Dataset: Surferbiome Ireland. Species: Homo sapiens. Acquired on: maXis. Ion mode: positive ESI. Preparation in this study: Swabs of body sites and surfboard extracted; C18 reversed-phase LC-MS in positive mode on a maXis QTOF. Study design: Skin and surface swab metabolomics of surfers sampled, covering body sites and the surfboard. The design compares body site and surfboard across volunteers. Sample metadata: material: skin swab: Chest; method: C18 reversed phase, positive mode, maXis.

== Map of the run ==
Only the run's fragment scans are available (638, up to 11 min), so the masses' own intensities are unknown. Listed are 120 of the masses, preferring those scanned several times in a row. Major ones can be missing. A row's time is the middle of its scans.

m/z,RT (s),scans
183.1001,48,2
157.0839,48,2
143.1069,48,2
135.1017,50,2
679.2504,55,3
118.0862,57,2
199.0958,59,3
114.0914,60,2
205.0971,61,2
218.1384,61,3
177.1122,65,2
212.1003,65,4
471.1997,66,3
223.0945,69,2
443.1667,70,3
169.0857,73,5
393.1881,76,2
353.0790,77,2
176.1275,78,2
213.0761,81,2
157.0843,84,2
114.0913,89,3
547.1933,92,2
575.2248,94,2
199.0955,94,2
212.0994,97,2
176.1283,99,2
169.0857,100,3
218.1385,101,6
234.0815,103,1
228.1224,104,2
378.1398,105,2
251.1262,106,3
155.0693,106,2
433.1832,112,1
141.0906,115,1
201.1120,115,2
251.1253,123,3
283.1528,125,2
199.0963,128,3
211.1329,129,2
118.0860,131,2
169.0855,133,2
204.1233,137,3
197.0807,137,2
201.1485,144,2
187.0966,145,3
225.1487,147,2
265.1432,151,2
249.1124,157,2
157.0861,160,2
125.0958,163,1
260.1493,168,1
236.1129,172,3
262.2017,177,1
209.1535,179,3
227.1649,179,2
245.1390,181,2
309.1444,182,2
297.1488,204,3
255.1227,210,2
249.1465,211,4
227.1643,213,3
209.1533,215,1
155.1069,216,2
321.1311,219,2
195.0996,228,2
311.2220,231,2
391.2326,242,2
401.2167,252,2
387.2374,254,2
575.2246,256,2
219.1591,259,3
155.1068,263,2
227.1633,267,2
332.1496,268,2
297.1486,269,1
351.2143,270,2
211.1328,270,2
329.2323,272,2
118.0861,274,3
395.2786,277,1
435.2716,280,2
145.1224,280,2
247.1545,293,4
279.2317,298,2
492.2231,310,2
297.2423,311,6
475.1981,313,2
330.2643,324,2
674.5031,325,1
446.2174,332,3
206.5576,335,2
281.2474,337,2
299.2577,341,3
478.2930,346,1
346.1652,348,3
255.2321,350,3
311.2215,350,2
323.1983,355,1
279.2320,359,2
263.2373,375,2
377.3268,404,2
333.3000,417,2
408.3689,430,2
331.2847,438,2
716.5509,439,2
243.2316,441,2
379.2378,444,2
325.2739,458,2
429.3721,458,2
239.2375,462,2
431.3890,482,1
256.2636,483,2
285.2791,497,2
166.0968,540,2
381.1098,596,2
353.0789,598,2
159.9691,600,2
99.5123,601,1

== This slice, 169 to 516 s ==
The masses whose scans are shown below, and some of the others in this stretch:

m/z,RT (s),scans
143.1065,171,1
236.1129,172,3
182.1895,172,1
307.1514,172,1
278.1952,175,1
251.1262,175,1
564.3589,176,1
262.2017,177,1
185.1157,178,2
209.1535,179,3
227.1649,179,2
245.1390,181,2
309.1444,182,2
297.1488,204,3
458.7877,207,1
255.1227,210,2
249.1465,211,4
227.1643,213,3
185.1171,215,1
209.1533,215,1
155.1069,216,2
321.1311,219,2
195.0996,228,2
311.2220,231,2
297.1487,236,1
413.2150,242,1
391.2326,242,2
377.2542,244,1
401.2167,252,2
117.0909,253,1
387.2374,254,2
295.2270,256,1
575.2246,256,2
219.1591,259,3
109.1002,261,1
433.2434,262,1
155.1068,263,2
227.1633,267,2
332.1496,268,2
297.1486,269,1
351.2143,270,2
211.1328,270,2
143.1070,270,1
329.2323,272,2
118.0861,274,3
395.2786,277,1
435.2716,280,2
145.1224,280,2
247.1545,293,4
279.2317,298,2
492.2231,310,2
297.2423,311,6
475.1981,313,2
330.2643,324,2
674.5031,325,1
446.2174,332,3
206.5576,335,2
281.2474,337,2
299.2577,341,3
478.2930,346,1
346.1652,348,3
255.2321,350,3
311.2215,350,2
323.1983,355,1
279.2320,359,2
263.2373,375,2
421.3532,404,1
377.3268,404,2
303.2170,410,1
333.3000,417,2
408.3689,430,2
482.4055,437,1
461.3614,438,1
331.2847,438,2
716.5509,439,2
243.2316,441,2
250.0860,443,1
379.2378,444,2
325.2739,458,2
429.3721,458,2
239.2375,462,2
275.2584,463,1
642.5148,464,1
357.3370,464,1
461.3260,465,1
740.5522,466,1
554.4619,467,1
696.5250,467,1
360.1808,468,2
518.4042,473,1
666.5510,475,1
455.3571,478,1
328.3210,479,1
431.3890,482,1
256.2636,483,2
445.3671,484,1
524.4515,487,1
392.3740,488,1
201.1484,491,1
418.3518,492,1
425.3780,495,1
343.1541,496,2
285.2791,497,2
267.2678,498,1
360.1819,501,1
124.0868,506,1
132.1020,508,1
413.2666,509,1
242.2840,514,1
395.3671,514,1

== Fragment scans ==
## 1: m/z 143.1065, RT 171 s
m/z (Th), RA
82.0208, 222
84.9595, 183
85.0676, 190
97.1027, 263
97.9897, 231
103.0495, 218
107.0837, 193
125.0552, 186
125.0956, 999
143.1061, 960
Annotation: Ion C8H15O2+, likely [M+H]+ of C8H14O2; structure open.

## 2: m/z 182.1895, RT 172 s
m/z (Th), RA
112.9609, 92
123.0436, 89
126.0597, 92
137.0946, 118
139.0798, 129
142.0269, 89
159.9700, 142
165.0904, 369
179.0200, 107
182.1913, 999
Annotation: Best ion formula, uncertain: C12H24N+. This scan alone may not settle the call.

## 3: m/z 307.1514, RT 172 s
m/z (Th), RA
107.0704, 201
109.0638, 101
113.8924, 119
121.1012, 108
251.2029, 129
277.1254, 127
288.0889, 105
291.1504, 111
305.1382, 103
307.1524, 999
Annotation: Best ion formula, uncertain: C15H24NaO5+. This scan alone may not settle the call.

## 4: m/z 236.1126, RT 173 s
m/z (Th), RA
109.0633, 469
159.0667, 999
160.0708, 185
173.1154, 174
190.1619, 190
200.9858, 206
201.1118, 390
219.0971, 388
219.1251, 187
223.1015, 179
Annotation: Best ion formula, uncertain: C9H18NO6+. This scan alone may not settle the call.

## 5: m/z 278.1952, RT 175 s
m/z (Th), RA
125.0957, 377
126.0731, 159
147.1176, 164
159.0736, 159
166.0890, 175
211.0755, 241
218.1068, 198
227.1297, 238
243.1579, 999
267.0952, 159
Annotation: Precursor loses H2O + NH3 to 243.1579. Low-mass fragments fit 147.1176 C11H15+.

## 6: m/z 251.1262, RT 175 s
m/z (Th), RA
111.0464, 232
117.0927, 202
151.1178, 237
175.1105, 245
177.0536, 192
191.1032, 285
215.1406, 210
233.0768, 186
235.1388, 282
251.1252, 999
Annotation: Best ion formula, uncertain: C12H20NaO4+. This spectrum alone may not be enough to confirm it.

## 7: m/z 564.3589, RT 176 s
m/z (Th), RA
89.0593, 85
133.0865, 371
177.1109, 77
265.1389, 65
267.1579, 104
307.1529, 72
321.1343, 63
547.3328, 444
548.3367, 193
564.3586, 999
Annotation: [M+NH4]+ of C24H50O13, probably dodecaethylene glycol, OCCOCCOCCOCCOCCOCCOCCOCCOCCOCCOCCOCCO. Likely class: Organooxygen compounds.
Assigned peaks: 564.3586 precursor | 547.3328 C24H51O13+ loss of NH3 | 307.1529 C17H23O5+ | 267.1579 C15H23O4+ | 133.0865 C6H13O3+ (*CCOCCOCCO) | 89.0593 C4H9O2+ (*CCOCCO)
Ranked candidates for C24H50O13 [M+NH4]+: dodecaethylene glycol, OCCOCCOCCOCCOCCOCCOCCOCCOCCOCCOCCOCCO, p=80% | other, p=20%

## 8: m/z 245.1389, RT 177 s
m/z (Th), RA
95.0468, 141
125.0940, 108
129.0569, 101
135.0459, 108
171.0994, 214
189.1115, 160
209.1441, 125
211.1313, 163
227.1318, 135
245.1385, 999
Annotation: Composition C12H21O5+; not identified further. This scan alone may not settle the call.

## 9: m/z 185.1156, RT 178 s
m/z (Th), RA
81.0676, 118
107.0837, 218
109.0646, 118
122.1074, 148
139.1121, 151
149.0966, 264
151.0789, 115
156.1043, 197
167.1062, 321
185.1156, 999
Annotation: Low-mass fragments fit 139.1121 C9H15O+.

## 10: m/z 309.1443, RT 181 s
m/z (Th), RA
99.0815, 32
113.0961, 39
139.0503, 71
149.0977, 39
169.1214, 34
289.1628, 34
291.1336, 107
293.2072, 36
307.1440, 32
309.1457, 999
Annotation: Tentative formulas, best first: C15H21N2O5+ 0.58. If right, neutral C15H20N2O5, [M+H]+. If C15H21N2O5+: fragments: 291.1336 C15H19N2O4+, 169.1214 C10H17O2+, 139.0503 C6H7N2O2+, 113.0961 C7H13O+. Precursor loses H2O to 291.1336.

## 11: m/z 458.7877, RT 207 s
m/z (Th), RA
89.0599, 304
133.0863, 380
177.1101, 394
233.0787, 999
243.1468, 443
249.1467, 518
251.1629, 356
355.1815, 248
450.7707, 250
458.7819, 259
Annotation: Low-mass fragments fit 133.0863 C6H13O3+, 89.0599 C4H9O2+. Often a marker: 133.0863 (polyethylene glycol unit), 89.0599 (polyethylene glycol unit); isomers are possible.

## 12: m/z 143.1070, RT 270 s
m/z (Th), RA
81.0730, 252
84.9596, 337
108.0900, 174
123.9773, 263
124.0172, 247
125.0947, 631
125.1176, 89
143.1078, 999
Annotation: Ion C8H15O2+, likely [M+H]+ of C8H14O2; structure open.

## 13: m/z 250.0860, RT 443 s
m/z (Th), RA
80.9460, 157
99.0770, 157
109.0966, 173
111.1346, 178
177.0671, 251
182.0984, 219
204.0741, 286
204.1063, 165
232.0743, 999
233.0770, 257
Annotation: Best ion formula, uncertain: C16H12NO2+. Some main peaks are unassigned, so the spectrum may be mixed.

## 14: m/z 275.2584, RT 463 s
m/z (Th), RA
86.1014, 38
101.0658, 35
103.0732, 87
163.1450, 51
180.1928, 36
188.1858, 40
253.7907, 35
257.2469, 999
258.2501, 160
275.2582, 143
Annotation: Best ion formula, uncertain: C16H35O3+.
Assigned peaks: 275.2582 precursor | 257.2469 C16H33O2+ loss of H2O

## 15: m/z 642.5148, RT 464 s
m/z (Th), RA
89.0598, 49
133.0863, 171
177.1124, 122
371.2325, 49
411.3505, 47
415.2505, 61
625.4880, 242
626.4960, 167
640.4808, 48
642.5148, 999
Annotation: Best ion formula, uncertain: C33H72NO10+. This spectrum alone may not be enough to confirm it.

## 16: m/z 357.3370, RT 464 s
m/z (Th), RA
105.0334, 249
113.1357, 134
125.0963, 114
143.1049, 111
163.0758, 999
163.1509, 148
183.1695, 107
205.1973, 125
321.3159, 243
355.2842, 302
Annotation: Best ion formula, uncertain: C22H45O3+.

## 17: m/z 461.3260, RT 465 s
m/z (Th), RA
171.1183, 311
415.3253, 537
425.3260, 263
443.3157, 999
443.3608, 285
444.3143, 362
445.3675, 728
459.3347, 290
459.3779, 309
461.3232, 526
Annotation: Best ion formula, uncertain: C28H45O5+. Some main peaks are unassigned, so the spectrum may be mixed.

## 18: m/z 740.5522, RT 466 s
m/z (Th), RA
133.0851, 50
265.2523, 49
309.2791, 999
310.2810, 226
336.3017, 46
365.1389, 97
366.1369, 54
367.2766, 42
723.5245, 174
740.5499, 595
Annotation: Best ion formula, uncertain: C38H78NO12+.
Assigned peaks: 740.5499 precursor | 723.5245 C38H75O12+ loss of NH3 | 309.2791 C20H37O2+ | 265.2523 C18H33O+ | 133.0851 C6H13O3+

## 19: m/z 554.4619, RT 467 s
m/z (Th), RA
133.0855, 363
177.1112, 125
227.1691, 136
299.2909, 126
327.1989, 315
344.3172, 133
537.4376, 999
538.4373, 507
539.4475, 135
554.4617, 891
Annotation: [M+NH4]+ of C29H60O8; a weak lead is CCCCCCCCCCCCCCCOCCOCCOCCOCCOCCOCCOCCO or something close to it. This scan alone may not settle the call.
Assigned peaks: 554.4617 precursor | 537.4376 C29H61O8+ loss of NH3

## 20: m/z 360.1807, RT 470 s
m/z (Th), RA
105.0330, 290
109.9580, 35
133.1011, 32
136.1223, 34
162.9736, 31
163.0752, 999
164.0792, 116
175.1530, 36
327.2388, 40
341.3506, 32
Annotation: Composition C20H26NO5+; not identified further. This scan alone may not settle the call.
Assigned peaks: 163.0752 C10H11O2+ | 105.0330 C7H5O+

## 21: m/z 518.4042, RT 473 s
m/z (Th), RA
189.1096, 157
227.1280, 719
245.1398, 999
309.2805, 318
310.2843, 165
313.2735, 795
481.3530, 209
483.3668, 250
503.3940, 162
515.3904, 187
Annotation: Best ion formula, uncertain: C28H56NO7+.
Assigned peaks: 483.3668 C28H51O6+ loss of H2O + NH3 | 313.2735 C19H37O3+ | 309.2805 C20H37O2+ | 245.1398 C12H21O5+ | 227.1280 C12H19O4+

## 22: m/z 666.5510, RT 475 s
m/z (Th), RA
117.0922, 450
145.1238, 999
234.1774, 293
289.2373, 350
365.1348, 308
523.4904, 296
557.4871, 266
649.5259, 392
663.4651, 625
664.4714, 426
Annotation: Precursor loses NH3 to 649.5259.

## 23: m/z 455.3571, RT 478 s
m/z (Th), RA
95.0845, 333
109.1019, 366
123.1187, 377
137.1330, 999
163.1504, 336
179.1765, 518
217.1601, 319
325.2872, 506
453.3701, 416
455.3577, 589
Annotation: Low-mass fragments fit 137.1330 C10H17+, 109.1019 C8H13+.

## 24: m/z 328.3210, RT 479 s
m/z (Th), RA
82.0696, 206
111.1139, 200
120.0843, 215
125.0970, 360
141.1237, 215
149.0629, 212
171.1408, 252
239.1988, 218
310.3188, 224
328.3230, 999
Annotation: Best ion formula, uncertain: C20H42NO2+. Some main peaks are unassigned, so the spectrum may be mixed.

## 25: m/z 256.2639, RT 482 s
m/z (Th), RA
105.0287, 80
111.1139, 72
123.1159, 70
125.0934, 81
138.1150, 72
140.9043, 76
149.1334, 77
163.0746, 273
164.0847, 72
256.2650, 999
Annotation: Best ion formula, uncertain: C16H34NO+.

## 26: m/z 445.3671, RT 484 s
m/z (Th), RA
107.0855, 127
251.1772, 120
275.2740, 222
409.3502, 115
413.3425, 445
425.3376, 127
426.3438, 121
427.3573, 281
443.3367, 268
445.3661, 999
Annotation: Best ion formula, uncertain: C29H49O3+.

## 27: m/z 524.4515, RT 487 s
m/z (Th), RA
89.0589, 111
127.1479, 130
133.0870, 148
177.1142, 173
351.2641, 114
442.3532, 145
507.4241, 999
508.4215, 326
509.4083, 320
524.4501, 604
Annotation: Best ion formula, uncertain: C28H62NO7+. This scan alone may not settle the call.
Assigned peaks: 524.4501 precursor | 508.4215 C27H58NO7+ loss of CH4 | 507.4241 C28H59O7+ loss of NH3 | 127.1479 C9H19+

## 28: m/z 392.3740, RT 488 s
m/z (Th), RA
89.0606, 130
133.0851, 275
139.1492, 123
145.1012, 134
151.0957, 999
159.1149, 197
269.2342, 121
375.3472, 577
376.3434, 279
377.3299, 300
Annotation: Best ion formula, uncertain: C22H50NO4+.
Assigned peaks: 376.3434 C21H46NO4+ loss of CH4 | 375.3472 C22H47O4+ loss of NH3 | 151.0957 C6H15O4+

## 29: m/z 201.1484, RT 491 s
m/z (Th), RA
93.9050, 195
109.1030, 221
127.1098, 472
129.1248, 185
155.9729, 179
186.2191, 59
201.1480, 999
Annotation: Best ion formula, uncertain: C11H21O3+. This scan alone may not settle the call.

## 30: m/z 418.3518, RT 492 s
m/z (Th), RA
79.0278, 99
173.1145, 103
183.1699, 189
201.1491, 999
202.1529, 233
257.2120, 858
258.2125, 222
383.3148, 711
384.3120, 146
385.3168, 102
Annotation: Best ion formula, uncertain: C23H48NO5+.
Assigned peaks: 384.3120 C22H42NO4+ | 383.3148 C23H43O4+ loss of H2O + NH3 | 257.2120 C15H29O3+ | 201.1491 C11H21O3+

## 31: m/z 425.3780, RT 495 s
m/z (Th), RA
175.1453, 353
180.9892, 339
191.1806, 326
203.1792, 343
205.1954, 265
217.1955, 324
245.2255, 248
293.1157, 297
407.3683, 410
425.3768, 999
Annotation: Composition C30H49O+; not identified further.

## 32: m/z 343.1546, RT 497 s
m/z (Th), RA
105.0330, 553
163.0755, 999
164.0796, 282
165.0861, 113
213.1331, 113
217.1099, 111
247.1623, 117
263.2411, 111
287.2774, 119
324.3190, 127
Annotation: [M+H]+ of C20H22O5; probably Di(propylene glycol) dibenzoate, CC(COCC(C)OC(=O)c1ccccc1)OC(=O)c1ccccc1 or a near isomer.
Assigned peaks: 163.0755 C10H11O2+ | 105.0330 C7H5O+
Ranked candidates for C20H22O5 [M+H]+: Di(propylene glycol) dibenzoate, CC(COCC(C)OC(=O)c1ccccc1)OC(=O)c1ccccc1, p=43% | 2-(2-benzoyloxypropoxy)propyl benzoate, CC(COC(=O)c1ccccc1)OCC(C)OC(=O)c1ccccc1, p=19% | 3-(3-benzoyloxypropoxy)propyl benzoate, O=C(OCCCOCCCOC(=O)c1ccccc1)c1ccccc1, p=8% | other, p=30%

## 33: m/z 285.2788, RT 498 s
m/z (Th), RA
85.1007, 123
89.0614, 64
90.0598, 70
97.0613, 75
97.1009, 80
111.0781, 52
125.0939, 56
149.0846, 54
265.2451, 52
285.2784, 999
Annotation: Composition C18H37O2+; not identified further.

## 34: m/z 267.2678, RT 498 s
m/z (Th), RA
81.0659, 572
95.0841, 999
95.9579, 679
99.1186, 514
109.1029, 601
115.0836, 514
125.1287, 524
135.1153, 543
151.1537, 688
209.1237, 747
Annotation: Composition C18H35O+; not identified further. This scan alone may not settle the call. Some main peaks are unassigned, so the spectrum may be mixed.

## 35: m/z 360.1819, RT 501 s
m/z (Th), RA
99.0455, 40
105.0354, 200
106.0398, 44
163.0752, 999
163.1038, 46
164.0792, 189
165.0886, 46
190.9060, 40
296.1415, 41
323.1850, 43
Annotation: [M+NH4]+ of C20H22O5; best candidate, uncertain: Di(propylene glycol) dibenzoate, CC(COCC(C)OC(=O)c1ccccc1)OC(=O)c1ccccc1. Likely class: Benzene and substituted derivatives. This scan alone may not settle the call.
Assigned peaks: 163.0752 C10H11O2+
Ranked candidates for C20H22O5 [M+NH4]+: Di(propylene glycol) dibenzoate, CC(COCC(C)OC(=O)c1ccccc1)OC(=O)c1ccccc1, p=56% | 2-(2-benzoyloxypropoxy)propyl benzoate, CC(COC(=O)c1ccccc1)OCC(C)OC(=O)c1ccccc1, p=10% | 2-(1-benzoyloxypropan-2-yloxy)propyl benzoate, CC(COC(=O)c1ccccc1)OC(C)COC(=O)c1ccccc1, p=5% | 3-(3-benzoyloxypropoxy)propyl benzoate, O=C(OCCCOCCCOC(=O)c1ccccc1)c1ccccc1, p=4% | other, p=25%

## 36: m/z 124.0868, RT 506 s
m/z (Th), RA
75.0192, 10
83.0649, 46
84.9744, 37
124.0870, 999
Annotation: Best ion formula, uncertain: C6H10N3+.

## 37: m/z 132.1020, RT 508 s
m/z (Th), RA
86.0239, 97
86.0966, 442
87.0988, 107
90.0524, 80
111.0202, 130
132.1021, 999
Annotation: Ion C6H14NO2+, likely [M+H]+ of C6H13NO2; structure open. Likely class: Carboxylic acids and derivatives.
Assigned peaks: 132.1021 precursor | 86.0966 C5H12N+ loss of CH2O2
Ranked candidates for C6H13NO2 [M+H]+: Leucine, CC(C)CC(N)C(=O)O, p=26% | Isoleucine, CCC(C)C(N)C(=O)O, p=3% | other, p=71%

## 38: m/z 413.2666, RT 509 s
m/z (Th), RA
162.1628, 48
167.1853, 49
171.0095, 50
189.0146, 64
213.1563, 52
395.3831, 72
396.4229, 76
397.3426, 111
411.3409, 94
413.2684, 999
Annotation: Best ion formula, uncertain: C24H38NaO4+.

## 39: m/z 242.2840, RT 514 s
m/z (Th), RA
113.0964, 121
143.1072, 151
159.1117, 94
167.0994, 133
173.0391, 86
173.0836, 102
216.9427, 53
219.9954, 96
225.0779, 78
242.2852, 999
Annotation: Best ion formula, uncertain: C16H36N+.

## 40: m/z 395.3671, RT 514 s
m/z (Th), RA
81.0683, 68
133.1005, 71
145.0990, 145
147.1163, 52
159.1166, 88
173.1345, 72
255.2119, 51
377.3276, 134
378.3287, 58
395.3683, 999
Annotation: Best ion formula, uncertain: C29H47+. This scan alone may not settle the call.

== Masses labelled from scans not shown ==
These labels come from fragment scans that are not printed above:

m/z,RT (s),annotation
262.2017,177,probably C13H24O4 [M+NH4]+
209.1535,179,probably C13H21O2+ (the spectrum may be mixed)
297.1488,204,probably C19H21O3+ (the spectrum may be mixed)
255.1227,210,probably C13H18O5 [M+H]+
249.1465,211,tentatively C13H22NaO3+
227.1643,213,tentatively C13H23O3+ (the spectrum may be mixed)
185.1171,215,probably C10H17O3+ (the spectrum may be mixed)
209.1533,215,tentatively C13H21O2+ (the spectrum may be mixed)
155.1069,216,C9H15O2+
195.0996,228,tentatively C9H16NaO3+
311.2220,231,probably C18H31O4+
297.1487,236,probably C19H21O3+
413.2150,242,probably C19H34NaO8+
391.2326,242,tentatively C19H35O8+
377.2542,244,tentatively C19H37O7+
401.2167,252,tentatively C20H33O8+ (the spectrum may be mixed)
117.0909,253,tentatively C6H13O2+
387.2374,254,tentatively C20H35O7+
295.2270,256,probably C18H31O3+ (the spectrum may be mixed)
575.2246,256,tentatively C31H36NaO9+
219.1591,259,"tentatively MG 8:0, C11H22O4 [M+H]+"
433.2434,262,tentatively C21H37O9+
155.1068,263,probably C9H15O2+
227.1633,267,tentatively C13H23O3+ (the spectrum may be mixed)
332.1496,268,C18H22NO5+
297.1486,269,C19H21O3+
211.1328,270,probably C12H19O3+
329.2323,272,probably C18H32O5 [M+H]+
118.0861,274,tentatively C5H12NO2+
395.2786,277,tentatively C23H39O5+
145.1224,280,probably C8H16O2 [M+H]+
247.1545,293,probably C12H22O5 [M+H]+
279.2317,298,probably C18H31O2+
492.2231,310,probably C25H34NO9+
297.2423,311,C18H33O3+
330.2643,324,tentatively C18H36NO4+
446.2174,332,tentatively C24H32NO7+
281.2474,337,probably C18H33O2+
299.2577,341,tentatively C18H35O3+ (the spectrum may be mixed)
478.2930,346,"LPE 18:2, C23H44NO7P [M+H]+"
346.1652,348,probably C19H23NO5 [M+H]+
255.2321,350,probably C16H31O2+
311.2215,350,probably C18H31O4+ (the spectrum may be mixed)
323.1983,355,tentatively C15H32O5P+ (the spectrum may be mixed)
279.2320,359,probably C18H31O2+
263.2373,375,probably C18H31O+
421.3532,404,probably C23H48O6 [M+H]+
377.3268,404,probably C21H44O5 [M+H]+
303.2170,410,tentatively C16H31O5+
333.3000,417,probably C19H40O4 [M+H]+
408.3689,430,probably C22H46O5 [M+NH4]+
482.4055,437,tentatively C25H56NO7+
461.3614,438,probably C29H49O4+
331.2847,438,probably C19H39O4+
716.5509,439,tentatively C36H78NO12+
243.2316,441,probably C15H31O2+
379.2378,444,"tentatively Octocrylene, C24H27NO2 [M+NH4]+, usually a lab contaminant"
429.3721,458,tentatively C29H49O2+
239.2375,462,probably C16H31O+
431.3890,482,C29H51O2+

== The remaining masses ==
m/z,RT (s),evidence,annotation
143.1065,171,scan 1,probably C8H14O2 [M+H]+
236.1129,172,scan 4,tentatively C9H18NO6+
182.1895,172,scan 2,tentatively C12H24N+
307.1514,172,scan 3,tentatively C15H24NaO5+
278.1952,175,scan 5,no label
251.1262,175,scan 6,tentatively C12H20NaO4+
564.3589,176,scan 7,"likely dodecaethylene glycol, C24H50O13 [M+NH4]+, usually a lab contaminant"
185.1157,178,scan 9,no label
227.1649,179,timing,probably [M+H-H2O]+ of the molecule that gives 262.2017 (C13H24O4)
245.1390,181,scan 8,probably C12H21O5+
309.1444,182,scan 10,no label
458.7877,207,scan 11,no label
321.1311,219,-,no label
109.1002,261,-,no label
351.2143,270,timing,probably [M+Na]+ of the molecule that gives 329.2323 (C18H32O5)
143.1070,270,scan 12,probably C8H14O2 [M+H]+
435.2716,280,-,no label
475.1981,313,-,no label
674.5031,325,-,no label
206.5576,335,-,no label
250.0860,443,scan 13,tentatively C16H12NO2+ (the spectrum may be mixed)
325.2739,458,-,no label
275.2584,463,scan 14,tentatively C16H35O3+
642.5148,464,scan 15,tentatively C33H72NO10+
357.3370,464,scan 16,tentatively C22H45O3+
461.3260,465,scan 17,tentatively C28H45O5+ (the spectrum may be mixed)
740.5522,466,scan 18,tentatively C38H78NO12+
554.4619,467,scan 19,"tentatively CCCCCCCCCCCCCCCOCCOCCOCCOCCOCCOCCOCCO or an isomer, C29H60O8 [M+NH4]+, usually a lab contaminant"
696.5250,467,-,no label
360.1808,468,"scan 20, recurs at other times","probably C20H26NO5+ (perhaps background, or a peak's tail)"
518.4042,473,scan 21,tentatively C28H56NO7+
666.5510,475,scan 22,no label
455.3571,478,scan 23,no label
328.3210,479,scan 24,tentatively C20H42NO2+ (the spectrum may be mixed)
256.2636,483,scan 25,tentatively C16H34NO+
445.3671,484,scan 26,tentatively C29H49O3+
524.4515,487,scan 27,tentatively C28H62NO7+
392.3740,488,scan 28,tentatively C22H50NO4+
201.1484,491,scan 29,tentatively C11H21O3+
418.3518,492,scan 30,tentatively C23H48NO5+
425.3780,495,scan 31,probably C30H49O+
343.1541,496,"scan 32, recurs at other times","likely Di(propylene glycol) dibenzoate or an isomer, C20H22O5 [M+H]+, usually a lab contaminant (perhaps background, or a peak's tail)"
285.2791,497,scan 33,probably C18H37O2+
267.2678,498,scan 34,probably C18H35O+ (the spectrum may be mixed)
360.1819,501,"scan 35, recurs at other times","tentatively Di(propylene glycol) dibenzoate, C20H22O5 [M+NH4]+, usually a lab contaminant (perhaps background, or a peak's tail)"
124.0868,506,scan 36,tentatively C6H10N3+
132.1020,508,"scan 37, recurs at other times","probably C6H13NO2 [M+H]+ (perhaps background, or a peak's tail)"
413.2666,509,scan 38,tentatively C24H38NaO4+
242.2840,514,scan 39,tentatively C16H36N+
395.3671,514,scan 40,tentatively C29H47+

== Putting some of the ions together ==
- At 177 s, 2 masses probably come from one molecule, C13H24O4: 262.2017 [M+NH4]+ and 227.1649 [M+H-H2O]+.
- At 272 s, 2 masses probably come from one molecule, C18H32O5: 329.2323 [M+H]+ and 351.2143 [M+Na]+.